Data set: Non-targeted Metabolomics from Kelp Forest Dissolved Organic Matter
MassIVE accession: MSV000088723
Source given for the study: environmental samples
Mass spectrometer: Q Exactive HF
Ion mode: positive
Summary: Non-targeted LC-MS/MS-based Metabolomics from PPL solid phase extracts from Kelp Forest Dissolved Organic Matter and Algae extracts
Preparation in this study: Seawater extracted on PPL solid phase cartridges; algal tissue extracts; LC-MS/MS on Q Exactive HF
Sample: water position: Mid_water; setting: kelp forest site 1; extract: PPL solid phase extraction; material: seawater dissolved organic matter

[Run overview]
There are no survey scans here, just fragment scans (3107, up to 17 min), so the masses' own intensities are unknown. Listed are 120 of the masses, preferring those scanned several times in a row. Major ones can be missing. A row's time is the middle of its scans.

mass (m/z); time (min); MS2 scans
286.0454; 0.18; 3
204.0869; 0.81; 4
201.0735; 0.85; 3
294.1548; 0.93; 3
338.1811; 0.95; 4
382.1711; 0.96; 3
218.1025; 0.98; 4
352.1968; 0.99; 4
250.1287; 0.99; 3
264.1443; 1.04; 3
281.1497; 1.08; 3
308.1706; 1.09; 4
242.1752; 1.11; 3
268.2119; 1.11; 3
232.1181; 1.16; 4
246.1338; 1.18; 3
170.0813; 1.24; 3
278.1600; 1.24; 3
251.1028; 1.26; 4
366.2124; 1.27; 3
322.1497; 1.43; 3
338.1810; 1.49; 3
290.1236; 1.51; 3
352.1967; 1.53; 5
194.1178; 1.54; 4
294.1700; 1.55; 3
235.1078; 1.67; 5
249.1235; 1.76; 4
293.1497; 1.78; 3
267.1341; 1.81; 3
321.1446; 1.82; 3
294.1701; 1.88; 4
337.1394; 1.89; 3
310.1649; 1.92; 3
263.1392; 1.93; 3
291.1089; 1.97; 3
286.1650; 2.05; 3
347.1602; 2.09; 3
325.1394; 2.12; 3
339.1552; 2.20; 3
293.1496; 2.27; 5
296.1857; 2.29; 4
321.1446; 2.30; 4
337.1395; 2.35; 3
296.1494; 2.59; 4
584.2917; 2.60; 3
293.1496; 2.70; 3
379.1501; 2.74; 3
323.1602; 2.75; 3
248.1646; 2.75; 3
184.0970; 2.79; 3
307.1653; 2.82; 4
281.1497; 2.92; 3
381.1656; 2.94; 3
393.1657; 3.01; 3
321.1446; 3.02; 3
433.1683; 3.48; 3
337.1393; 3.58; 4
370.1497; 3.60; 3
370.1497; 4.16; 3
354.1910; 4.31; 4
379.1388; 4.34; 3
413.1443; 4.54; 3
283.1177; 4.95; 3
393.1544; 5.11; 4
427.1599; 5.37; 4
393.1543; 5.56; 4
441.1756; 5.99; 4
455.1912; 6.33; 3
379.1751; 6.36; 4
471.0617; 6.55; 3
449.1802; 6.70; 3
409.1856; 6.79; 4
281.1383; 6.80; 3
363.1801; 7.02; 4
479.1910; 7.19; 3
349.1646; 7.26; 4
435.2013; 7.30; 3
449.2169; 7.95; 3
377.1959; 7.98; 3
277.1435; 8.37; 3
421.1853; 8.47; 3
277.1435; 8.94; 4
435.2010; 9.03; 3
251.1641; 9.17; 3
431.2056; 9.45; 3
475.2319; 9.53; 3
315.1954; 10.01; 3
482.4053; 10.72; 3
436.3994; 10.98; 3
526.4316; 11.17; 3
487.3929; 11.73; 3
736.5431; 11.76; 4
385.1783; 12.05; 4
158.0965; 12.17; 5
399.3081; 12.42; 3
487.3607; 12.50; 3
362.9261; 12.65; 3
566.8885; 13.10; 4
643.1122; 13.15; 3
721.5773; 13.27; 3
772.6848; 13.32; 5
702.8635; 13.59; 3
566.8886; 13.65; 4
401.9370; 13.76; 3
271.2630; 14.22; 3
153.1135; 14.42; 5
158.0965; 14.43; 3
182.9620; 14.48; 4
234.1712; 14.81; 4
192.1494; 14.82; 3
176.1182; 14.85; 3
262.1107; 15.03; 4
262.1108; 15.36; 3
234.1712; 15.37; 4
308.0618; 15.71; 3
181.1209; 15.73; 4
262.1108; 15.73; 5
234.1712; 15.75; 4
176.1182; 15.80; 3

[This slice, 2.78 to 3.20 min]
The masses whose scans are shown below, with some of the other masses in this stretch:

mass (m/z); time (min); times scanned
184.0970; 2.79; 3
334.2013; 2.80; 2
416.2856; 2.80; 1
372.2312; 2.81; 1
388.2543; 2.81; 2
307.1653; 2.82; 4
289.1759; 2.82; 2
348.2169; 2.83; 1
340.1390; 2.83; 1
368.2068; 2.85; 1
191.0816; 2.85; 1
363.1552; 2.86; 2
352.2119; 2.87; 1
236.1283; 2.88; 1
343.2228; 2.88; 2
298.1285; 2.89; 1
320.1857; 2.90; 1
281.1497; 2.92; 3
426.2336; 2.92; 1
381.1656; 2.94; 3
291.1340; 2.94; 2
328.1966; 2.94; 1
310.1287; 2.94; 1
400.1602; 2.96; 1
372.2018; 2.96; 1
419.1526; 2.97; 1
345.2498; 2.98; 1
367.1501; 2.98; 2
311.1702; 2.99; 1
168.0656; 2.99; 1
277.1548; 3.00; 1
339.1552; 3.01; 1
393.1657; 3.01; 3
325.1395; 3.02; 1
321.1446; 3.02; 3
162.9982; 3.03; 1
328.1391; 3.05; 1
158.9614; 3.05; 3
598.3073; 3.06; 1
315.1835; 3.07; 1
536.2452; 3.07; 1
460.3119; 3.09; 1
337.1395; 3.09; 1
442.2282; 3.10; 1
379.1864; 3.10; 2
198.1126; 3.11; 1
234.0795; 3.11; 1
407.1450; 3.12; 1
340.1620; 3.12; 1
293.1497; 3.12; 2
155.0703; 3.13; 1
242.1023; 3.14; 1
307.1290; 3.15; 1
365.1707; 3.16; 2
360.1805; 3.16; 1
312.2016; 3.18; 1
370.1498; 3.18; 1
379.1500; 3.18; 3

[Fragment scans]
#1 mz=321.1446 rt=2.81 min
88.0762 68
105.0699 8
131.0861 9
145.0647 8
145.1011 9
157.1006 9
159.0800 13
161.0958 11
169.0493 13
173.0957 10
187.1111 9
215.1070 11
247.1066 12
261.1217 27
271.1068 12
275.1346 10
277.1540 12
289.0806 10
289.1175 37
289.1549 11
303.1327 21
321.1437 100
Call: Likely formula C16H20N2O5 ([M+H]+, ion C16H21N2O5+). A better scan would help confirm this.
Peaks: 321.1437: C16H21N2O5+ (precursor) | 215.1070: C14H15O2+ (C2H6N2O3 lost) | 187.1111: C13H15O+ (C3H6N2O4 lost) | 173.0957: C12H13O+ (C4H8N2O4 lost) | 169.0493: C8H9O4+ (C8H12N2O lost) | 161.0958: C11H13O+ (C5H8N2O4 lost) | 159.0800: C11H11O+ (C5H10N2O4 lost) | 157.1006: C12H13+ (C4H8N2O5 lost) | 145.1011: C11H13+ (C5H8N2O5 lost) | 145.0647: C10H9O+ (C6H12N2O4 lost) | 131.0861: C10H11+ (C6H10N2O5 lost) | 105.0699: C8H9+ | 88.0762: C4H10NO+

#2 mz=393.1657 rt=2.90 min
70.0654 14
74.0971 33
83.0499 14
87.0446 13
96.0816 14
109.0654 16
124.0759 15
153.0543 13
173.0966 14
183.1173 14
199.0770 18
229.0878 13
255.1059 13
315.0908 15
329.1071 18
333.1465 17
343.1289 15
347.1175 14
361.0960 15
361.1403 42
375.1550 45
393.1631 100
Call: Best ion formula, uncertain: C19H25N2O7+.
Peaks: 393.1631: C19H25N2O7+ (precursor) | 375.1550: C19H23N2O6+ (H2O lost) | 361.1403: C18H21N2O6+ (CH4O lost) | 343.1289: C18H19N2O5+ | 183.1173: C14H15+ | 173.0966: C12H13O+ | 153.0543: C8H9O3+ | 124.0759: C7H10NO+ | 109.0654: C7H9O+ | 96.0816: C6H10N+ | 87.0446: C4H7O2+ | 83.0499: C5H7O+ | 74.0971: C4H12N+ | 70.0654: C4H8N+

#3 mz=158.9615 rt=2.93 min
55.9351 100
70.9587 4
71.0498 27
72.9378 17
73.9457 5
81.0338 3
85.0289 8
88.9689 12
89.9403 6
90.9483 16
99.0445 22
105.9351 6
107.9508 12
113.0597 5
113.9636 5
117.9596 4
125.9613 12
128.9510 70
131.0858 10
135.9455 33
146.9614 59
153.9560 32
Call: Likely salt cluster ion.

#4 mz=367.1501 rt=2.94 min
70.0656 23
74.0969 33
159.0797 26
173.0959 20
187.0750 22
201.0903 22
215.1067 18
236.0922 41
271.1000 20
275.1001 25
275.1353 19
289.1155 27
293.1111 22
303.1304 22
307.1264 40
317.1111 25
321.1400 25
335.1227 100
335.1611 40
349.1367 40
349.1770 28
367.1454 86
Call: Best ion formula, uncertain: C17H23N2O7+.

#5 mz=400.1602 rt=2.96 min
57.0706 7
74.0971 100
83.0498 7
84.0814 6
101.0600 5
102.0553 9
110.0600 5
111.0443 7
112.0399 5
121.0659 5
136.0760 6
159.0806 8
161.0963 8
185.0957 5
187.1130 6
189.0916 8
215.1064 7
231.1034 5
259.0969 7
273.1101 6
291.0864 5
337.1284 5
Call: Best ion formula, uncertain: C18H26NO9+.
Peaks: 337.1284: C17H21O7+ (CH5NO2 lost) | 291.0864: C15H15O6+ | 259.0969: C15H15O4+ | 215.1064: C14H15O2+ (C4H11NO7 lost) | 189.0916: C12H13O2+ | 187.1130: C13H15O+ | 185.0957: C13H13O+ | 161.0963: C11H13O+ | 159.0806: C11H11O+ | 136.0760: C8H10NO+ | 121.0659: C8H9O+ | 112.0399: C5H6NO2+ | 111.0443: C6H7O2+ | 110.0600: C6H8NO+ | 102.0553: C4H8NO2+ | 101.0600: C5H9O2+ | 84.0814: C5H10N+ | 83.0498: C5H7O+ | 74.0971: C4H12N+ | 57.0706: C4H9+

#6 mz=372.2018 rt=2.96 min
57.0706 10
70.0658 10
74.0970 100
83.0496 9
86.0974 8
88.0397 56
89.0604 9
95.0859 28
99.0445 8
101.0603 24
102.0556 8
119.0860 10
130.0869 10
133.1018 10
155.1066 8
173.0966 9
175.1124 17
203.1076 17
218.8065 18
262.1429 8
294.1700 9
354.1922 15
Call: Best ion formula, uncertain: C18H30NO7+.
Peaks: 354.1922: C18H28NO6+ (H2O lost) | 294.1700: C16H24NO4+ (C2H6O3 lost) | 203.1076: C13H15O2+ | 175.1124: C12H15O+ (C6H15NO6 lost) | 173.0966: C12H13O+ | 155.1066: C9H15O2+ | 133.1018: C10H13+ | 130.0869: C6H12NO2+ | 119.0860: C9H11+ | 102.0556: C4H8NO2+ | 101.0603: C5H9O2+ | 99.0445: C5H7O2+ | 95.0859: C7H11+ | 89.0604: C4H9O2+ | 88.0397: C3H6NO2+ | 86.0974: C5H12N+ | 83.0496: C5H7O+ | 74.0970: C4H12N+ | 70.0658: C4H8N+ | 57.0706: C4H9+

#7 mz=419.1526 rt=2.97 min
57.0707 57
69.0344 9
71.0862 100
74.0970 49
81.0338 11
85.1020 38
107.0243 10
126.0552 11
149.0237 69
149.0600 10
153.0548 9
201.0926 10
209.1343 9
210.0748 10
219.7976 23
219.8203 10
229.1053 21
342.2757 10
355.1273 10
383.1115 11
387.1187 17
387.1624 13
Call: By mass alone: 153.0548 C8H9O3+, 126.0552 C6H8NO2+, 81.0338 C5H5O+, 74.0970 C4H12N+. Formula: undetermined. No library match.

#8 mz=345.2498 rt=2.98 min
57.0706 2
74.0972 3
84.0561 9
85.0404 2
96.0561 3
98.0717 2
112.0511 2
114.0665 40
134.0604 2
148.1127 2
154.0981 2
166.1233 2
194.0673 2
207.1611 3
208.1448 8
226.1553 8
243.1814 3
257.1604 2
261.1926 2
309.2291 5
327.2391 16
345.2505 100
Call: Likely formula C16H32N4O4 ([M+H]+, ion C16H33N4O4+).
Peaks: 345.2505: C16H33N4O4+ (precursor) | 327.2391: C16H31N4O3+ (H2O lost) | 309.2291: C16H29N4O2+ (2 H2O lost) | 261.1926: C11H25N4O3+ (C5H8O lost) | 257.1604: C11H21N4O3+ (C5H12O lost) | 243.1814: C11H23N4O2+ (C5H10O2 lost) | 226.1553: C11H20N3O2+ (C5H13NO2 lost) | 166.1233: C10H16NO+ (C6H17N3O3 lost) | 154.0981: C7H12N3O+ (C9H21NO3 lost) | 148.1127: C10H14N+ | 134.0604: C8H8NO+ | 114.0665: C4H8N3O+ | 112.0511: C4H6N3O+ | 98.0717: C4H8N3+ | 96.0561: C4H6N3+ | 85.0404: C3H5N2O+ | 84.0561: C3H6N3+ | 74.0972: C4H12N+ | 57.0706: C4H9+

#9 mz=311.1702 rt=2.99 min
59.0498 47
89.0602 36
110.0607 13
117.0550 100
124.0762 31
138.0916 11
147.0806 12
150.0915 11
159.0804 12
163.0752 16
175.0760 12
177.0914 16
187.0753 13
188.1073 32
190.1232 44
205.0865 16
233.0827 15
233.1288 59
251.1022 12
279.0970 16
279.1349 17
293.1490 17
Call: By mass alone: 150.0915 C9H12NO+, 138.0916 C8H12NO+, 124.0762 C7H10NO+, 117.0550 C5H9O3+, 110.0607 C6H8NO+, 89.0602 C4H9O2+. Often a marker: 89.0602 (polyethylene glycol unit); isomers are possible. Formula: undetermined. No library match.

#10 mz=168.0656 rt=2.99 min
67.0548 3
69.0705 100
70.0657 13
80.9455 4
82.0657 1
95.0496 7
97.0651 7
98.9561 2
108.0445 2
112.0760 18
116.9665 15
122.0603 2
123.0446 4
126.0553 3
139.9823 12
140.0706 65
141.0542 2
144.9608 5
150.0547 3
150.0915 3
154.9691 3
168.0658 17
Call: The ion is C8H10NO3+.
Peaks: 168.0658: C8H10NO3+ (precursor) | 140.0706: C7H10NO2+ (CO lost) | 112.0760: C6H10NO+ (C2O2 lost) | 97.0651: C6H9O+ (C2HNO2 lost) | 95.0496: C6H7O+ (C2H3NO2 lost) | 70.0657: C4H8N+ (C4H2O3 lost) | 69.0705: C5H9+ (C3HNO3 lost)

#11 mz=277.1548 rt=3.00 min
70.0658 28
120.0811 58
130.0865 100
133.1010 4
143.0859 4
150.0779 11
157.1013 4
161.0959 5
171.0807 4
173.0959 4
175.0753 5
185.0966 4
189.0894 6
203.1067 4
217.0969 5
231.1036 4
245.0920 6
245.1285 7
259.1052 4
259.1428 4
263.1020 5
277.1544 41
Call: The ion is C15H21N2O3+.
Peaks: 277.1544: C15H21N2O3+ (precursor) | 245.1285: C14H17N2O2+ (CH4O lost) | 217.0969: C12H13N2O2+ (C3H8O lost) | 203.1067: C13H15O2+ (C2H6N2O lost) | 175.0753: C11H11O2+ (C4H10N2O lost) | 171.0807: C12H11O+ (C3H10N2O2 lost) | 161.0959: C11H13O+ (C4H8N2O2 lost) | 157.1013: C12H13+ (C3H8N2O3 lost) | 130.0865: C6H12NO2+ (C9H9NO lost) | 120.0811: C8H10N+ (C7H11NO3 lost) | 70.0658: C4H8N+

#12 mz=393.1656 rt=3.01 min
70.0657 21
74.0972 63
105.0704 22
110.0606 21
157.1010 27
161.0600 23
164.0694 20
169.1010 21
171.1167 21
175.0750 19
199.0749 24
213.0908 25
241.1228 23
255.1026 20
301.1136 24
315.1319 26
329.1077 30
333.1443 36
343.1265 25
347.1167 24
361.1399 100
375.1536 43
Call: Losses from the precursor: CH4O to 361.1399, C2H4O2 to 333.1443. By mass alone: 171.1167 C13H15+, 169.1010 C13H13+, 157.1010 C12H13+, 110.0606 C6H8NO+, 105.0704 C8H9+, 70.0657 C4H8N+. Often a marker: 70.0657 (proline immonium); isomers are possible. Formula: undetermined. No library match.

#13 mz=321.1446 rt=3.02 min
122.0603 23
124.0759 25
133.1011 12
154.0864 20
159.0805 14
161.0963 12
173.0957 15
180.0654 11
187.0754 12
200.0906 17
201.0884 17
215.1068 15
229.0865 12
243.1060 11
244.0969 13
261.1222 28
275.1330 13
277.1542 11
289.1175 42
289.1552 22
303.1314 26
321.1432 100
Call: Likely formula C16H20N2O5 ([M+H]+, ion C16H21N2O5+).
Peaks: 321.1432: C16H21N2O5+ (precursor) | 277.1542: C15H21N2O3+ (CO2 lost) | 244.0969: C14H14NO3+ (C2H7NO2 lost) | 229.0865: C14H13O3+ (C2H8N2O2 lost) | 215.1068: C14H15O2+ (C2H6N2O3 lost) | 187.0754: C12H11O2+ (C4H10N2O3 lost) | 180.0654: C9H10NO3+ (C7H11NO2 lost) | 173.0957: C12H13O+ (C4H8N2O4 lost) | 161.0963: C11H13O+ (C5H8N2O4 lost) | 159.0805: C11H11O+ (C5H10N2O4 lost) | 154.0864: C8H12NO2+ (C8H9NO3 lost) | 133.1011: C10H13+ (C6H8N2O5 lost) | 124.0759: C7H10NO+ (C9H11NO4 lost) | 122.0603: C7H8NO+ (C9H13NO4 lost)
Ranked candidates for C16H20N2O5 [M+H]+: COCCNC(=O)c1onc(-c2ccc(OC)cc2)c1C(C)O: 11% | COCCNC(=O)c1c(-c2ccc(OC)cc2)noc1C(C)O: 5% | CC1CCC2C(OC(=O)C23CCN=N3)C2(C)OC(=O)C=CC12O: 4% | not listed: 80%

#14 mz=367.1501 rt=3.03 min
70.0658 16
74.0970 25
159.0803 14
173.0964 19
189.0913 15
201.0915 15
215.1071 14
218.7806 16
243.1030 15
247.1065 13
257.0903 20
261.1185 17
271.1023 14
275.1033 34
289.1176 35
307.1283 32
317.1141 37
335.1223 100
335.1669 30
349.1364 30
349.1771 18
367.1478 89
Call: Losses from the precursor: C2H4O2 to 307.1283. By mass alone: 159.0803 C11H11O+, 74.0970 C4H12N+. Formula: undetermined. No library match.

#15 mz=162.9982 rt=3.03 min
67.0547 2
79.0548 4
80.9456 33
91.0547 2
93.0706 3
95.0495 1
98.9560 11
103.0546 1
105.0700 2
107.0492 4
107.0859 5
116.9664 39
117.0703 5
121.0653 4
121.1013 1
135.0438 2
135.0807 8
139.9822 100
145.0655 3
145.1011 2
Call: Likely inorganic or metal-containing ion. A better scan would help confirm this.

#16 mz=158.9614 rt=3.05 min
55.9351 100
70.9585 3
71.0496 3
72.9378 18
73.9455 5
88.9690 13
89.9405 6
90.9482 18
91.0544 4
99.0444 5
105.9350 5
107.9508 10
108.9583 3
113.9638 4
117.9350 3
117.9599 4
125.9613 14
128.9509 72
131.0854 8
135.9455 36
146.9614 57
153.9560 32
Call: Likely salt cluster ion.

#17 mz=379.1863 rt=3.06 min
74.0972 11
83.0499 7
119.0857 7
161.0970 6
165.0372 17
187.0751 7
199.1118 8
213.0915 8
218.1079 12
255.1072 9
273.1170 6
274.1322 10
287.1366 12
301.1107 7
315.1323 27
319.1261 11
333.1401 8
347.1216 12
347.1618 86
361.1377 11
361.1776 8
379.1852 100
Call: By mass alone: 119.0857 C9H11+. Formula: undetermined. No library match.

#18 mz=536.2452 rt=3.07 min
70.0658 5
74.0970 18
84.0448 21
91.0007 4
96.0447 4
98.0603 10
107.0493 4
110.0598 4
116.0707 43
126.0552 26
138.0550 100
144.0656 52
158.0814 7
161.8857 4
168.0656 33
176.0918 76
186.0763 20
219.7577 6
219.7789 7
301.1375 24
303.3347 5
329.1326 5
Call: Likely formula C22H37N3O12 ([M+H]+, ion C22H38N3O12+). Class: Saccharolipids.
Peaks: 186.0763: C8H12NO4+ | 176.0918: C7H14NO4+ | 168.0656: C8H10NO3+ | 158.0814: C7H12NO3+ | 144.0656: C6H10NO3+ | 138.0550: C7H8NO2+ | 126.0552: C6H8NO2+ | 116.0707: C5H10NO2+ | 110.0598: C6H8NO+ | 98.0603: C5H8NO+ | 96.0447: C5H6NO+ | 84.0448: C4H6NO+ | 74.0970: C4H12N+ | 70.0658: C4H8N+
Ranked candidates for C22H37N3O12 [M+H]+: COC(=O)CCC(NC(=O)C(C)NC(=O)C(C)OC1C(O)C(CO)OC(OC)C1NC(C)=O)C(=O)OC (in silico): 15% | not listed: 85%

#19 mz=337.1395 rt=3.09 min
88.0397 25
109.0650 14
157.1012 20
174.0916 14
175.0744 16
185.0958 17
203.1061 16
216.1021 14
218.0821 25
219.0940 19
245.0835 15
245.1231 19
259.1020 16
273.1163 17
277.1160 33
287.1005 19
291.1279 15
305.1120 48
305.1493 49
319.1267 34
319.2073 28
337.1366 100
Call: Best ion formula, uncertain: C16H21N2O6+.

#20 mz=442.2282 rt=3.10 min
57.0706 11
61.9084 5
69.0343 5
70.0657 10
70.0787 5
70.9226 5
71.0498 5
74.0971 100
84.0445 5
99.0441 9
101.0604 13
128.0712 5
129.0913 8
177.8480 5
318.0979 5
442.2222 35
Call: By mass alone: 129.0913 C7H13O2+, 101.0604 C5H9O2+, 99.0441 C5H7O2+, 70.0657 C4H8N+. Formula: undetermined. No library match.

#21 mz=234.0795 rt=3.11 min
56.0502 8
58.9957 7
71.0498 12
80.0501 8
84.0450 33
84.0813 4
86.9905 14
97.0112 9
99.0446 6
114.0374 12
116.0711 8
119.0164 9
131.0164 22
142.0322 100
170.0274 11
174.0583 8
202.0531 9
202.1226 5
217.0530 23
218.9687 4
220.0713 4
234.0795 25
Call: Likely formula C9H15NO4S ([M+H]+, ion C9H16NO4S+). Class: Carboxylic acids and derivatives.
Peaks: 234.0795: C9H16NO4S+ (precursor) | 217.0530: C9H13O4S+ (NH3 lost) | 202.0531: C8H12NO3S+ (CH4O lost) | 174.0583: C7H12NO2S+ (C2H4O2 lost) | 170.0274: C7H8NO2S+ | 142.0322: C6H8NOS+ (C3H8O3 lost) | 131.0164: C5H7O2S+ (C4H9NO2 lost) | 119.0164: C4H7O2S+ (C5H9NO2 lost) | 116.0711: C5H10NO2+ (C4H6O2S lost) | 114.0374: C5H8NS+ (C4H8O4 lost) | 99.0446: C5H7O2+ (C4H9NO2S lost) | 97.0112: C5H5S+ (C4H11NO4 lost) | 86.9905: C3H3OS+ (C6H13NO3 lost) | 84.0450: C4H6NO+ (C5H10O3S lost) | 80.0501: C5H6N+ (C4H10O4S lost) | 71.0498: C4H7O+ (C5H9NO3S lost) | 58.9957: C2H3S+ (C7H13NO4 lost) | 56.0502: C3H6N+ (C6H10O4S lost)

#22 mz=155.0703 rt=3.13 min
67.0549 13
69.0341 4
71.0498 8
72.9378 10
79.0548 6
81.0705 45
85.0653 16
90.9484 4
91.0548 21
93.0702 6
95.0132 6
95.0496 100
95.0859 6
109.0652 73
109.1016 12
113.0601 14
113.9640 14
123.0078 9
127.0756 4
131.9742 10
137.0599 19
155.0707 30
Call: The ion is C8H11O3+.
Peaks: 155.0707: C8H11O3+ (precursor) | 137.0599: C8H9O2+ (H2O lost) | 127.0756: C7H11O2+ (CO lost) | 113.0601: C6H9O2+ (C2H2O lost) | 109.0652: C7H9O+ (CH2O2 lost) | 95.0496: C6H7O+ (C2H4O2 lost) | 95.0132: C5H3O2+ (C3H8O lost) | 93.0702: C7H9+ (CH2O3 lost) | 91.0548: C7H7+ (CH2O2 + H2O lost) | 85.0653: C5H9O+ (C3H2O2 lost) | 81.0705: C6H9+ (C2H2O3 lost) | 79.0548: C6H7+ (C2H4O3 lost) | 71.0498: C4H7O+ (C4H4O2 lost) | 69.0341: C4H5O+ (C4H6O2 lost) | 67.0549: C5H7+ (C3H4O3 lost)

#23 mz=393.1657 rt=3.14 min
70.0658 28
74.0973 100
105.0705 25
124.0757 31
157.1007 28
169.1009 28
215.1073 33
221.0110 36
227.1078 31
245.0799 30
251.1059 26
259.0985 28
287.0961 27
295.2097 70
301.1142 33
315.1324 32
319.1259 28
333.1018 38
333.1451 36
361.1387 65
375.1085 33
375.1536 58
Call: Losses from the precursor: C2H4O2 to 333.1451. By mass alone: 169.1009 C13H13+, 124.0757 C7H10NO+, 105.0705 C8H9+. Formula: undetermined. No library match.

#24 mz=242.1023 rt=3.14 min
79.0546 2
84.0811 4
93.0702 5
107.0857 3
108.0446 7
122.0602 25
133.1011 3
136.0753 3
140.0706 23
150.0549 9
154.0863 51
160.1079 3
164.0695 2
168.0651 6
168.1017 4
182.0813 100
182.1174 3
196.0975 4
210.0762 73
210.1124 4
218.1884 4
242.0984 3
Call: Likely formula C11H15NO5 ([M+H]+, ion C11H16NO5+).
Peaks: 210.0762: C10H12NO4+ (CH4O lost) | 182.0813: C9H12NO3+ (C2H4O2 lost) | 168.0651: C8H10NO3+ (C3H6O2 lost) | 154.0863: C8H12NO2+ (C3H4O3 lost) | 150.0549: C8H8NO2+ (C3H8O3 lost) | 140.0706: C7H10NO2+ (C4H6O3 lost) | 122.0602: C7H8NO+ (C4H8O4 lost) | 108.0446: C6H6NO+ (C5H10O4 lost) | 93.0702: C7H9+ (C4H7NO5 lost) | 84.0811: C5H10N+ (C6H6O5 lost)

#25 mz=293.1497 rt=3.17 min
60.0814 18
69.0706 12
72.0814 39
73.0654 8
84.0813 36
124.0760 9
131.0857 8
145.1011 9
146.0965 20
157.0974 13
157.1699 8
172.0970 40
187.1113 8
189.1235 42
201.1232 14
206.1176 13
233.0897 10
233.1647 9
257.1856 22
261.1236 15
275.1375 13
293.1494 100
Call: Best ion formula, uncertain: C15H21N2O4+.
Peaks: 293.1494: C15H21N2O4+ (precursor) | 261.1236: C14H17N2O3+ (CH4O lost) | 206.1176: C12H16NO2+ (C3H5NO2 lost) | 201.1232: C9H17N2O3+ (C6H4O lost) | 189.1235: C8H17N2O3+ (C7H4O lost) | 187.1113: C13H15O+ (C2H6N2O3 lost) | 172.0970: C8H14NO3+ (C7H7NO lost) | 157.0974: C7H13N2O2+ (C8H8O2 lost) | 146.0965: C10H12N+ (C5H9NO4 lost) | 145.1011: C11H13+ (C4H8N2O4 lost) | 131.0857: C10H11+ (C5H10N2O4 lost) | 124.0760: C7H10NO+ (C8H11NO3 lost) | 84.0813: C5H10N+ | 73.0654: C4H9O+ | 72.0814: C4H10N+ | 69.0706: C5H9+ | 60.0814: C3H10N+

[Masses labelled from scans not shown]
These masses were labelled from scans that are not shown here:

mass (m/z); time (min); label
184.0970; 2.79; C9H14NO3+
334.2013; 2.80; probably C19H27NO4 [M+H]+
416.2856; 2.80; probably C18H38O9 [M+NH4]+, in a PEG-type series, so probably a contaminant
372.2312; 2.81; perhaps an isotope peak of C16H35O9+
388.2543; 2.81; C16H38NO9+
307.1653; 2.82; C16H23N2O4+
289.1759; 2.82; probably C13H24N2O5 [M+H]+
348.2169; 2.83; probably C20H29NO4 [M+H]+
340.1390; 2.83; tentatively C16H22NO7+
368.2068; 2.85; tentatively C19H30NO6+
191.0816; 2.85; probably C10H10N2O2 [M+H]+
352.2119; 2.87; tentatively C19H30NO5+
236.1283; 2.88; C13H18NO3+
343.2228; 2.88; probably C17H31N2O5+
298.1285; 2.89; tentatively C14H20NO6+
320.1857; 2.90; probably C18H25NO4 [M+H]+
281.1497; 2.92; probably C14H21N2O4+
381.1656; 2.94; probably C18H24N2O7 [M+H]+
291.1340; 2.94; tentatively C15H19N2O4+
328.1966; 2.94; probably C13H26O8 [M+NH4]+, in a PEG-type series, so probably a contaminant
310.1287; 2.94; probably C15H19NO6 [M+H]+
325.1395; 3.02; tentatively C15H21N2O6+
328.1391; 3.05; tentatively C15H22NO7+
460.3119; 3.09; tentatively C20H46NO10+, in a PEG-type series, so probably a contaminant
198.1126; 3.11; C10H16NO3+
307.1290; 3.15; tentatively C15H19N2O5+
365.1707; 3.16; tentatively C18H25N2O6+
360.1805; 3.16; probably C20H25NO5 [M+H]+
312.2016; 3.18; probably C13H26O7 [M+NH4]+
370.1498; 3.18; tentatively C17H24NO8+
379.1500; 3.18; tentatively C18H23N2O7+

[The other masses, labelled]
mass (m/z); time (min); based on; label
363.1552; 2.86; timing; probably [M+H-H2O]+ of the molecule that gives 381.1656 (C18H24N2O7)
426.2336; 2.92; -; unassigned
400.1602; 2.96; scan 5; tentatively C18H26NO9+
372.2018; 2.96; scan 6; tentatively C18H30NO7+
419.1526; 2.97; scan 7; unassigned
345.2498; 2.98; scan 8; probably C16H32N4O4 [M+H]+
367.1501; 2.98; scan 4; tentatively C17H23N2O7+
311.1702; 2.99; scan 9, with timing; probably [M+H]+ of the molecule that gives 328.1966 (C13H26O8), in a PEG-type series, so probably a contaminant
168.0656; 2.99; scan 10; C8H10NO3+
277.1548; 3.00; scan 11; C15H21N2O3+
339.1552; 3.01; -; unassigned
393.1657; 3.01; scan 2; tentatively C19H25N2O7+
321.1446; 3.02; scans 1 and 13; probably C16H20N2O5 [M+H]+
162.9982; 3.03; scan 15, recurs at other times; probably an inorganic or metal-containing ion (perhaps background, or a peak's tail)
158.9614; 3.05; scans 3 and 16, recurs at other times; probably a salt cluster ion (perhaps background, or a peak's tail)
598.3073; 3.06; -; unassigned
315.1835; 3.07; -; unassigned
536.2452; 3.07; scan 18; probably C22H37N3O12 [M+H]+
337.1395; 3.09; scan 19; tentatively C16H21N2O6+
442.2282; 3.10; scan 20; unassigned
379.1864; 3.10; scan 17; unassigned
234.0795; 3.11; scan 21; probably C9H15NO4S [M+H]+
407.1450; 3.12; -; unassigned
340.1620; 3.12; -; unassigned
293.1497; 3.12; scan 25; tentatively C15H21N2O4+
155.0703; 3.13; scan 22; C8H11O3+
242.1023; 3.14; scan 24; probably C11H15NO5 [M+H]+

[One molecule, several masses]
- At 2.94 min, 2 masses probably come from one molecule, C18H24N2O7: 381.1656 [M+H]+ and 363.1552 [M+H-H2O]+.
- At 2.94 min, 2 masses probably come from one molecule, C13H26O8, in a PEG-type series, so probably a contaminant: 328.1966 [M+NH4]+ and 311.1702 [M+H]+.